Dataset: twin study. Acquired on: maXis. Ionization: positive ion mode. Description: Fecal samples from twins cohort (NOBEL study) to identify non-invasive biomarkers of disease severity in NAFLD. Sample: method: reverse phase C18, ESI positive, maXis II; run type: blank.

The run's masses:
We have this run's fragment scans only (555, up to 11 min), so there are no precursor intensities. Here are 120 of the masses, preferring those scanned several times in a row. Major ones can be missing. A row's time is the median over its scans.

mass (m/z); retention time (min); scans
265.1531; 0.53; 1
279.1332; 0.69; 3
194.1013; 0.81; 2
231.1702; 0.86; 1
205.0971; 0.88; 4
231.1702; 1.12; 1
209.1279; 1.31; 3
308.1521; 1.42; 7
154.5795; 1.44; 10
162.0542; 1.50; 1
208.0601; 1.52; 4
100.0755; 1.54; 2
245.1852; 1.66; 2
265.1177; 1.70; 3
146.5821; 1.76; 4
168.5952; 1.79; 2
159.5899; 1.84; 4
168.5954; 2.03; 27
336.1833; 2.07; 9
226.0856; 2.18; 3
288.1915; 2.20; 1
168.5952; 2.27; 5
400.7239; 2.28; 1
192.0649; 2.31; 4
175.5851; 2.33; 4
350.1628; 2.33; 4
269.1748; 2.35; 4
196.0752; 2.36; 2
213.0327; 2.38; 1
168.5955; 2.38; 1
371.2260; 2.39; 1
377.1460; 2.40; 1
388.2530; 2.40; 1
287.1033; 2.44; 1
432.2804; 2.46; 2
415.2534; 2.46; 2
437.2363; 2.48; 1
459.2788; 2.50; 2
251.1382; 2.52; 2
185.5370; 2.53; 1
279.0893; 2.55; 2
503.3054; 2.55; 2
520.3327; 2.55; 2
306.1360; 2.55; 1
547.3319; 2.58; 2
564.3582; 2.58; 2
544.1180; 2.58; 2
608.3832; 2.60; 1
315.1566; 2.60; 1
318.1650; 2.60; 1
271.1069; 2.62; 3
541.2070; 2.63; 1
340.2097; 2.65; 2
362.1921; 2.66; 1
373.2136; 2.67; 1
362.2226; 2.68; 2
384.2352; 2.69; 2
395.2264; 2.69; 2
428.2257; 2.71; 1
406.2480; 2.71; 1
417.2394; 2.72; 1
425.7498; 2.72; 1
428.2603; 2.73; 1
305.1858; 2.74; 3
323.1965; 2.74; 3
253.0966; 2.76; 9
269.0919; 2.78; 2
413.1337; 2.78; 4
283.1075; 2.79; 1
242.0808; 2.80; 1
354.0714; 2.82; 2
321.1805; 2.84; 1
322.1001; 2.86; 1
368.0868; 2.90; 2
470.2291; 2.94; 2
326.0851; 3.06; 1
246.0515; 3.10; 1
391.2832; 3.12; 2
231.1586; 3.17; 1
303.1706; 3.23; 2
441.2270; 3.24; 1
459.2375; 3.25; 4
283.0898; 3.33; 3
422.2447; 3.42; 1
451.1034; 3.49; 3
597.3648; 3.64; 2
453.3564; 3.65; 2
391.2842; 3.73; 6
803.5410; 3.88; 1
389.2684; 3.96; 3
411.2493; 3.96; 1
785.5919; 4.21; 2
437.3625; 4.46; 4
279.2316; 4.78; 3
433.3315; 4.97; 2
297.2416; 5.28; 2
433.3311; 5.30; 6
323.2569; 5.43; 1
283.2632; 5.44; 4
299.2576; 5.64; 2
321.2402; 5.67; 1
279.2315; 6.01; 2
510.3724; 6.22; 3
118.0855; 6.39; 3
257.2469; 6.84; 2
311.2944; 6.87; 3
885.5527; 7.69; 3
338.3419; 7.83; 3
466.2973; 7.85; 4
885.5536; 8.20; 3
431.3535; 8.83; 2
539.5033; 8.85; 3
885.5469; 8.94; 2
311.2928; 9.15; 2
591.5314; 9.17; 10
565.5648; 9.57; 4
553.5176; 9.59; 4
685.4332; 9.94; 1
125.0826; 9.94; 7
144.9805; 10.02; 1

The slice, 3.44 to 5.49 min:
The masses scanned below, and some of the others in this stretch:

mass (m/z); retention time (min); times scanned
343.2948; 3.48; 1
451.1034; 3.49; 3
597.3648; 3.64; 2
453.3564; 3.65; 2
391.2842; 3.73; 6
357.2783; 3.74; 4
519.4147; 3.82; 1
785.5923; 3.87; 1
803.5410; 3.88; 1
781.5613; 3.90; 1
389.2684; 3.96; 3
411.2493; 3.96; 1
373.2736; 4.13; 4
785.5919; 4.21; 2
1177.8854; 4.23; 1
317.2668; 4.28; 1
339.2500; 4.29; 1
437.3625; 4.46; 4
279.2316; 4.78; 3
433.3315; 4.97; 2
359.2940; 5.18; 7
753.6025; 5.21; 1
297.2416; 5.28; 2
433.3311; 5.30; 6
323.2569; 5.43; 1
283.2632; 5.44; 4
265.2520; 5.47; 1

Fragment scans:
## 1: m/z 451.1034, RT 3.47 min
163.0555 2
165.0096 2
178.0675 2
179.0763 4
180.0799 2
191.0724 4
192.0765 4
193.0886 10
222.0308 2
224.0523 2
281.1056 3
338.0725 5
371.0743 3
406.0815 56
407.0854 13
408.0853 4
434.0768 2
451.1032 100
Ion formula probably C20H18F3N4O3S+. Confidence 0.56.
Peak assignments: 451.1032 precursor; 406.0815 C19H15F3N3O2S+; 179.0763 C5H12FN4S+

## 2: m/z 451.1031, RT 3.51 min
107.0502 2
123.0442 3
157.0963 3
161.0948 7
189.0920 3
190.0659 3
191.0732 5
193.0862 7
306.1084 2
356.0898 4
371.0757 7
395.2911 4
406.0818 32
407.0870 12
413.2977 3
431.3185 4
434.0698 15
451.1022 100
Losses from the precursor: CH3NO to 406.0818. Low-mass fragments fit 123.0442 C7H7O2+. No confident formula. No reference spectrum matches.

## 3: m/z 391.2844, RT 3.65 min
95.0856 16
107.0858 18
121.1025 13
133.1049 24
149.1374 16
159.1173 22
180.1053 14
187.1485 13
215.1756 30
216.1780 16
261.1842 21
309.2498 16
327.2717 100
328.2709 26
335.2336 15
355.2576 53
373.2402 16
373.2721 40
Composition C24H39O4+; not identified further. Much of the strong signal is not assigned to this ion.

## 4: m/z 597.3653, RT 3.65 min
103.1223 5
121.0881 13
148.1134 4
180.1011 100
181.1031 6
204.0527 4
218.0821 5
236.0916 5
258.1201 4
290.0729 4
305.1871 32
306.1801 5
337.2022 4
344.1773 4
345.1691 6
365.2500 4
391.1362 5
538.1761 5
Likely Stercobilinogen, CCC1C(=O)NC(Cc2[nH]c(Cc3[nH]c(CC4NC(=O)C(C)C4CC)c(C)c3CCC(=O)O)c(CCC(=O)O)c2C)C1C (C33H48N4O6, [M+H]+). Confidence 0.73.
Peak assignments: 345.1691 C20H25O5+; 306.1801 C16H24N3O3+; 236.0916 C12H14NO4+; 180.1011 C10H14NO2+; 121.0881 C8H11N+•; 103.1223 C5H15N2+
Possible structures for C33H48N4O6 [M+H]+ (probability): Stercobilinogen, CCC1C(=O)NC(Cc2[nH]c(Cc3[nH]c(CC4NC(=O)C(C)C4CC)c(C)c3CCC(=O)O)c(CCC(=O)O)c2C)C1C 0.73; none of these 0.27

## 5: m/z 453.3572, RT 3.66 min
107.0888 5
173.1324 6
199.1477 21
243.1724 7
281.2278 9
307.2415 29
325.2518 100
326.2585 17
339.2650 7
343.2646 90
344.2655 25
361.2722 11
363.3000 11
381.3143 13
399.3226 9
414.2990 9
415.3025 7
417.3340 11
Ion formula probably C27H49O5+. Much of the strong signal is not assigned to this ion.

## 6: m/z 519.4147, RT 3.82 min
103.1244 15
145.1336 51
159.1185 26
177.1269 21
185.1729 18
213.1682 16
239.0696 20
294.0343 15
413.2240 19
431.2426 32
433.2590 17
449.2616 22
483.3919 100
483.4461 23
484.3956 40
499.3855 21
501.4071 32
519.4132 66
Composition C31H55N2O4+; not identified further. Much of the strong signal is not assigned to this ion.

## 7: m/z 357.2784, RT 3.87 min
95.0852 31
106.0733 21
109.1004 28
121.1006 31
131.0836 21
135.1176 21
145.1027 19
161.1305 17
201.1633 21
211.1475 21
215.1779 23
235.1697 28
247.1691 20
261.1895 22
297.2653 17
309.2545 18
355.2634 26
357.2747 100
Ranked ion formulas (unconfirmed): C24H37O2+, score 0.89. Assuming C24H37O2+: fragment formulas: 247.1691 C16H23O2+, 235.1697 C15H23O2+, 215.1779 C16H23+, 211.1475 C16H19+, 201.1633 C15H21+, 121.1006 C9H13+, 109.1004 C8H13+, 95.0852 C7H11+. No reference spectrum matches.

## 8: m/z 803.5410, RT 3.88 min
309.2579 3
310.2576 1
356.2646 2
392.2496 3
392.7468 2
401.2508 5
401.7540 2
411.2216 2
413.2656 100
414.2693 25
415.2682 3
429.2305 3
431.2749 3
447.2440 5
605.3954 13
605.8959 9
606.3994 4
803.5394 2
Composition C48H76NaO8+; not identified further. This scan alone may not settle the call. Confidence 0.94.

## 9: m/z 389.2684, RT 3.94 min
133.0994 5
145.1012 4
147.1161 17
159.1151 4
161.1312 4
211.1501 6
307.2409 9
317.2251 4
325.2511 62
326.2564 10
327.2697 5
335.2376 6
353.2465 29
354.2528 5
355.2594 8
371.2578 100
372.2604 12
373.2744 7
Tentatively 3,12-Diketocholanic acid, CC(CCC(=O)O)C1CCC2C3CCC4CC(=O)CCC4(C)C3CC(=O)C12C or a related isomer (C24H36O4, [M+H]+). Confidence 0.51. Likely class: Steroids and steroid derivatives.
Peak assignments: 371.2578 C24H35O3+; 353.2465 C24H33O2+; 335.2376 C24H31O+; 325.2511 C23H33O+; 317.2251 C24H29+; 307.2409 C23H31+; 161.1312 C12H17+; 147.1161 C11H15+; 145.1012 C11H13+
Possible structures for C24H36O4 [M+H]+ (probability): 3,12-Diketocholanic acid, CC(CCC(=O)O)C1CCC2C3CCC4CC(=O)CCC4(C)C3CC(=O)C12C 0.32; 7,12-Dioxo-5beta-cholan-24-oic acid, CC(CCC(=O)O)C1CCC2C3C(=O)CC4CCCCC4(C)C3CC(=O)C12C 0.05; none of these 0.63

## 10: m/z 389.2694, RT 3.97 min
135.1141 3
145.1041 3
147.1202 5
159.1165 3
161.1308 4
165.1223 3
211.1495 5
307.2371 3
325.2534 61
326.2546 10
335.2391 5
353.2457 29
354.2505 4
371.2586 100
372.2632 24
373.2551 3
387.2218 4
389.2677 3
Tentatively 3,12-Diketocholanic acid, CC(CCC(=O)O)C1CCC2C3CCC4CC(=O)CCC4(C)C3CC(=O)C12C or a related isomer (C24H36O4, [M+H]+). Confidence 0.51. Likely class: Steroids and steroid derivatives.
Peak assignments: 389.2677 precursor; 371.2586 C24H35O3+; 353.2457 C24H33O2+; 325.2534 C23H33O+
Possible structures for C24H36O4 [M+H]+ (probability): 3,12-Diketocholanic acid, CC(CCC(=O)O)C1CCC2C3CCC4CC(=O)CCC4(C)C3CC(=O)C12C 0.32; 7,12-Dioxo-5beta-cholan-24-oic acid, CC(CCC(=O)O)C1CCC2C3C(=O)CC4CCCCC4(C)C3CC(=O)C12C 0.05; none of these 0.63

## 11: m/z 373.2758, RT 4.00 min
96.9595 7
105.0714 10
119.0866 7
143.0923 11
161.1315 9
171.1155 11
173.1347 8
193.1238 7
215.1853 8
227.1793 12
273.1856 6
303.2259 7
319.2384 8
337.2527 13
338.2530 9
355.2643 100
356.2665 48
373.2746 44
Composition C24H37O3+; not identified further. This scan alone may not settle the call.

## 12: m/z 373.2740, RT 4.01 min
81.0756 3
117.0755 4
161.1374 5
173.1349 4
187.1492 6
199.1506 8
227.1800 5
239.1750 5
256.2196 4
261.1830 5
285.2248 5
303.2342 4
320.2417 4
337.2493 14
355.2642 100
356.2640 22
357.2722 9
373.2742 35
Composition C24H37O3+; not identified further. This scan alone may not settle the call.

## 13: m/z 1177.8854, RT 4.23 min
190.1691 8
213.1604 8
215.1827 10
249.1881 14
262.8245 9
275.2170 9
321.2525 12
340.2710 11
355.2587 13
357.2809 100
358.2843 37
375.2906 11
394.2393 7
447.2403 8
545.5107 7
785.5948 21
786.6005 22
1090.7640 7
Ion formula probably C71H122N2O9P+. Confidence 0.57.
Peak assignments: 213.1604 C11H21N2O2+

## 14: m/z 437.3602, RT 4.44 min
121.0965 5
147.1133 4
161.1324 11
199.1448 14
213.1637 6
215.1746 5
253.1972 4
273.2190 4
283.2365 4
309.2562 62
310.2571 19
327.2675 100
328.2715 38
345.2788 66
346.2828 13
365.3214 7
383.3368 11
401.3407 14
C27H49O4+; most likely C27H48O4 as [M+H]+. No structure assigned. Much of the strong signal is not assigned to this ion.

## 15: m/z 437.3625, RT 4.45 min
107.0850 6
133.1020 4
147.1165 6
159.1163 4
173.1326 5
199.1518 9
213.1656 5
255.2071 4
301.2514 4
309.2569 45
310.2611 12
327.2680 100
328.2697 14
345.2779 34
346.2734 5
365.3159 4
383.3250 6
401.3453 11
C27H49O4+; most likely C27H48O4 as [M+H]+. No structure assigned. Much of the strong signal is not assigned to this ion.

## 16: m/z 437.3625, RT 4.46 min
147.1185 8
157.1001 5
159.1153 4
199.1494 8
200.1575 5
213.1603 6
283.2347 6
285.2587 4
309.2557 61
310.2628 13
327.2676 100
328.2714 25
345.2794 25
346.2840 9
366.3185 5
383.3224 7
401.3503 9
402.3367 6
Ion formula probably C27H49O4+. This scan alone may not settle the call. Much of the strong signal is not assigned to this ion.

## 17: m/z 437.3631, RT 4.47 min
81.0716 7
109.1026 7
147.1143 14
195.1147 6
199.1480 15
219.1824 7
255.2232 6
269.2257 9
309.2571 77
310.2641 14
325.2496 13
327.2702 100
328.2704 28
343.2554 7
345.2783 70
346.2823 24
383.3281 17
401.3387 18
Ion formula probably C27H49O4+. This scan alone may not settle the call. Much of the strong signal is not assigned to this ion.

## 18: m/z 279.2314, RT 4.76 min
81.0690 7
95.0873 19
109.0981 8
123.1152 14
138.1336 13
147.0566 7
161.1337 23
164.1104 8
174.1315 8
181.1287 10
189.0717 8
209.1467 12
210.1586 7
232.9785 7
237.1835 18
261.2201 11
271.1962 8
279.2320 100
C18H31O2+; most likely C18H30O2 as [M+H]+. No structure assigned.

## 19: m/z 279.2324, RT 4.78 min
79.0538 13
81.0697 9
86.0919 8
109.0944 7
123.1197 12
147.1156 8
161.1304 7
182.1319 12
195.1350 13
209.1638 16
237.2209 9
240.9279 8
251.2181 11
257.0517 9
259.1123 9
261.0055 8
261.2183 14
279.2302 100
Ion formula probably C18H31O2+.

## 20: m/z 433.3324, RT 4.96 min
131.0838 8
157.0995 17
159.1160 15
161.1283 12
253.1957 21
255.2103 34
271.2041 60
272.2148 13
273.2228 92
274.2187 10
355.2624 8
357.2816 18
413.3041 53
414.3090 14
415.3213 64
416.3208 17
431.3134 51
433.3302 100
C27H45O4+; most likely C27H44O4 as [M+H]+. No structure assigned.

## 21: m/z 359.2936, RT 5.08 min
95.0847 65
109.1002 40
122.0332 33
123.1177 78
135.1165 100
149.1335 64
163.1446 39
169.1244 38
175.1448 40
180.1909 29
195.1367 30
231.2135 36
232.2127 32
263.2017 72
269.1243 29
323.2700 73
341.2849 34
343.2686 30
Low-mass fragments fit 135.1165 C10H15+, 109.1002 C8H13+, 95.0847 C7H11+. No confident formula. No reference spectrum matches.

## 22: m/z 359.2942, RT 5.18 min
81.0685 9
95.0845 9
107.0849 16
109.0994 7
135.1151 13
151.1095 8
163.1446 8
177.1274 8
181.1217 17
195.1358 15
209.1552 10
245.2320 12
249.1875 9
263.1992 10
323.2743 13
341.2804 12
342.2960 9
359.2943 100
Composition C24H39O2+; not identified further. This scan alone may not settle the call.

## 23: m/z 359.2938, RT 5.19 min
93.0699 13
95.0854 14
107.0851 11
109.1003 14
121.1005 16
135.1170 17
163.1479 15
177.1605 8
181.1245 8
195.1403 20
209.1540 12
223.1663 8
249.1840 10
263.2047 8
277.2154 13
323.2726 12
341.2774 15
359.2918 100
Composition C24H39O2+; not identified further. Confidence 1.00. Likely class: Steroids and steroid derivatives.
Peak assignments: 359.2918 precursor; 323.2726 C24H35+; 277.2154 C18H29O2+; 249.1840 C16H25O2+; 209.1540 C13H21O2+; 163.1479 C12H19+; 135.1170 C10H15+; 121.1005 C9H13+; 109.1003 C8H13+; 107.0851 C8H11+; 95.0854 C7H11+; 93.0699 C7H9+

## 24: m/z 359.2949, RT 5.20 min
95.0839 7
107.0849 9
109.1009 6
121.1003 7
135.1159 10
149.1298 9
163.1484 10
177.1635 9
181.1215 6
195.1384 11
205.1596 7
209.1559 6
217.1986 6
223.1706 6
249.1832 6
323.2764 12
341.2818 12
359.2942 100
[M+H-H2O]+ of C24H40O3; best candidate, uncertain: Lithocholic acid, CC(CCC(=O)O)C1CCC2C3CCC4CC(O)CCC4(C)C3CCC12C. Confidence 0.52. Likely class: Steroids and steroid derivatives.
Peak assignments: 359.2942 precursor; 341.2818 C24H37O+; 249.1832 C16H25O2+; 195.1384 C12H19O2+; 181.1215 C11H17O2+; 177.1635 C13H21+; 163.1484 C12H19+; 135.1159 C10H15+; 121.1003 C9H13+; 109.1009 C8H13+; 107.0849 C8H11+
Possible structures for C24H40O3 [M+H-H2O]+ (probability): Lithocholic acid, CC(CCC(=O)O)C1CCC2C3CCC4CC(O)CCC4(C)C3CCC12C 0.52; CC(CCC(=O)O)C1CCC2C3CCC4(O)CCCCC4(C)C3CCC12C 0.04; CC(CCC(=O)O)C1CCC2C3CCC4CCCC(O)C4(C)C3CCC12C 0.04; none of these 0.40

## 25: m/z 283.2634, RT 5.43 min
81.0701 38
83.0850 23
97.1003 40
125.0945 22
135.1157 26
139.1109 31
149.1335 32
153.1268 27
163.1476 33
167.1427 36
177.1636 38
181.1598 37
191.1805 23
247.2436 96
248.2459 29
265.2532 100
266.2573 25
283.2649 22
Composition C18H35O2+; not identified further. Confidence 1.00.
Peak assignments: 283.2649 precursor; 265.2532 C18H33O+; 167.1427 C11H19O+; 153.1268 C10H17O+; 139.1109 C9H15O+; 135.1157 C10H15+; 97.1003 C7H13+; 83.0850 C6H11+; 81.0701 C6H9+

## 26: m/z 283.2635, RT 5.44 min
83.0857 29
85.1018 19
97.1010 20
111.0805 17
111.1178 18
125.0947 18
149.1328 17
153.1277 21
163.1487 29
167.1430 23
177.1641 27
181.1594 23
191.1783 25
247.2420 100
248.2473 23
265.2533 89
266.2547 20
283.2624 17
Composition C18H35O2+; not identified further. Confidence 1.00.
Peak assignments: 283.2624 precursor; 265.2533 C18H33O+; 247.2420 C18H31+; 167.1430 C11H19O+; 153.1277 C10H17O+; 149.1328 C11H17+; 125.0947 C8H13O+; 111.0805 C7H11O+; 97.1010 C7H13+; 85.1018 C6H13+; 83.0857 C6H11+

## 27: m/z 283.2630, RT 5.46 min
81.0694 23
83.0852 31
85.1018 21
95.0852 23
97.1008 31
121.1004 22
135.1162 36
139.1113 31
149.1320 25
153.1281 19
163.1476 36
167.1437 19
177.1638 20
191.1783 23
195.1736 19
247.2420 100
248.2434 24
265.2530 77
Composition C18H35O2+; not identified further. Confidence 1.00.
Peak assignments: 265.2530 C18H33O+; 247.2420 C18H31+; 195.1736 C13H23O+; 149.1320 C11H17+; 139.1113 C9H15O+; 135.1162 C10H15+; 121.1004 C9H13+; 97.1008 C7H13+; 95.0852 C7H11+; 85.1018 C6H13+; 83.0852 C6H11+; 81.0694 C6H9+

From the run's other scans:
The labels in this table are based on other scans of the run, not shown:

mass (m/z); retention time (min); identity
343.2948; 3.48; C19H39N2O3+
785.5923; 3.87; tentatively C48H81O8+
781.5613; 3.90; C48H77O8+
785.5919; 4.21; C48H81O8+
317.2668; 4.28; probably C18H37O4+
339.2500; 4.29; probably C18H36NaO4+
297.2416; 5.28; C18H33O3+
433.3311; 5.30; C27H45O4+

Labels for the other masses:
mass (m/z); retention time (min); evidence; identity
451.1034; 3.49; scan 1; tentatively C20H18F3N4O3S+
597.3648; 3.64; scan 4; likely Stercobilinogen, C33H48N4O6 [M+H]+
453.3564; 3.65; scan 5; tentatively C27H49O5+ (the spectrum may be mixed)
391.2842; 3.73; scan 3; probably C24H39O4+ (the spectrum may be mixed)
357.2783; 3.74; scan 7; unknown
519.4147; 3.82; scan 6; probably C31H55N2O4+ (the spectrum may be mixed)
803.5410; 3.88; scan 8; probably C48H76NaO8+
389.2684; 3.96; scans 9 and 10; tentatively 3,12-Diketocholanic acid or an isomer, C24H36O4 [M+H]+
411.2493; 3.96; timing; probably [M+Na]+ of the molecule that gives 389.2684 (tentatively 3,12-Diketocholanic acid or an isomer)
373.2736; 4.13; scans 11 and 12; probably C24H37O3+
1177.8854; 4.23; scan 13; tentatively C71H122N2O9P+
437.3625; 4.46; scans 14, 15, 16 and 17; probably C27H48O4 [M+H]+ (the spectrum may be mixed)
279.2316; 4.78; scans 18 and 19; probably C18H30O2 [M+H]+
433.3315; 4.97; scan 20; probably C27H44O4 [M+H]+
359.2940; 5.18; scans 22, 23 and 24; tentatively Lithocholic acid, C24H40O3 [M+H-H2O]+
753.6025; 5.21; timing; probably [2M+H]+ of the molecule that gives 359.2940 (tentatively Lithocholic acid)
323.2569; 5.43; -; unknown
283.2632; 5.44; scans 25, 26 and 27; C18H35O2+
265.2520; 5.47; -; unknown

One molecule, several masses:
- At 3.96 min, 2 masses probably come from one molecule, tentatively 3,12-Diketocholanic acid or an isomer (C24H36O4): 389.2684 [M+H]+ and 411.2493 [M+Na]+.
- At 5.18 min, 2 masses probably come from one molecule, tentatively Lithocholic acid (C24H40O3): 359.2940 [M+H-H2O]+ and 753.6025 [2M+H]+.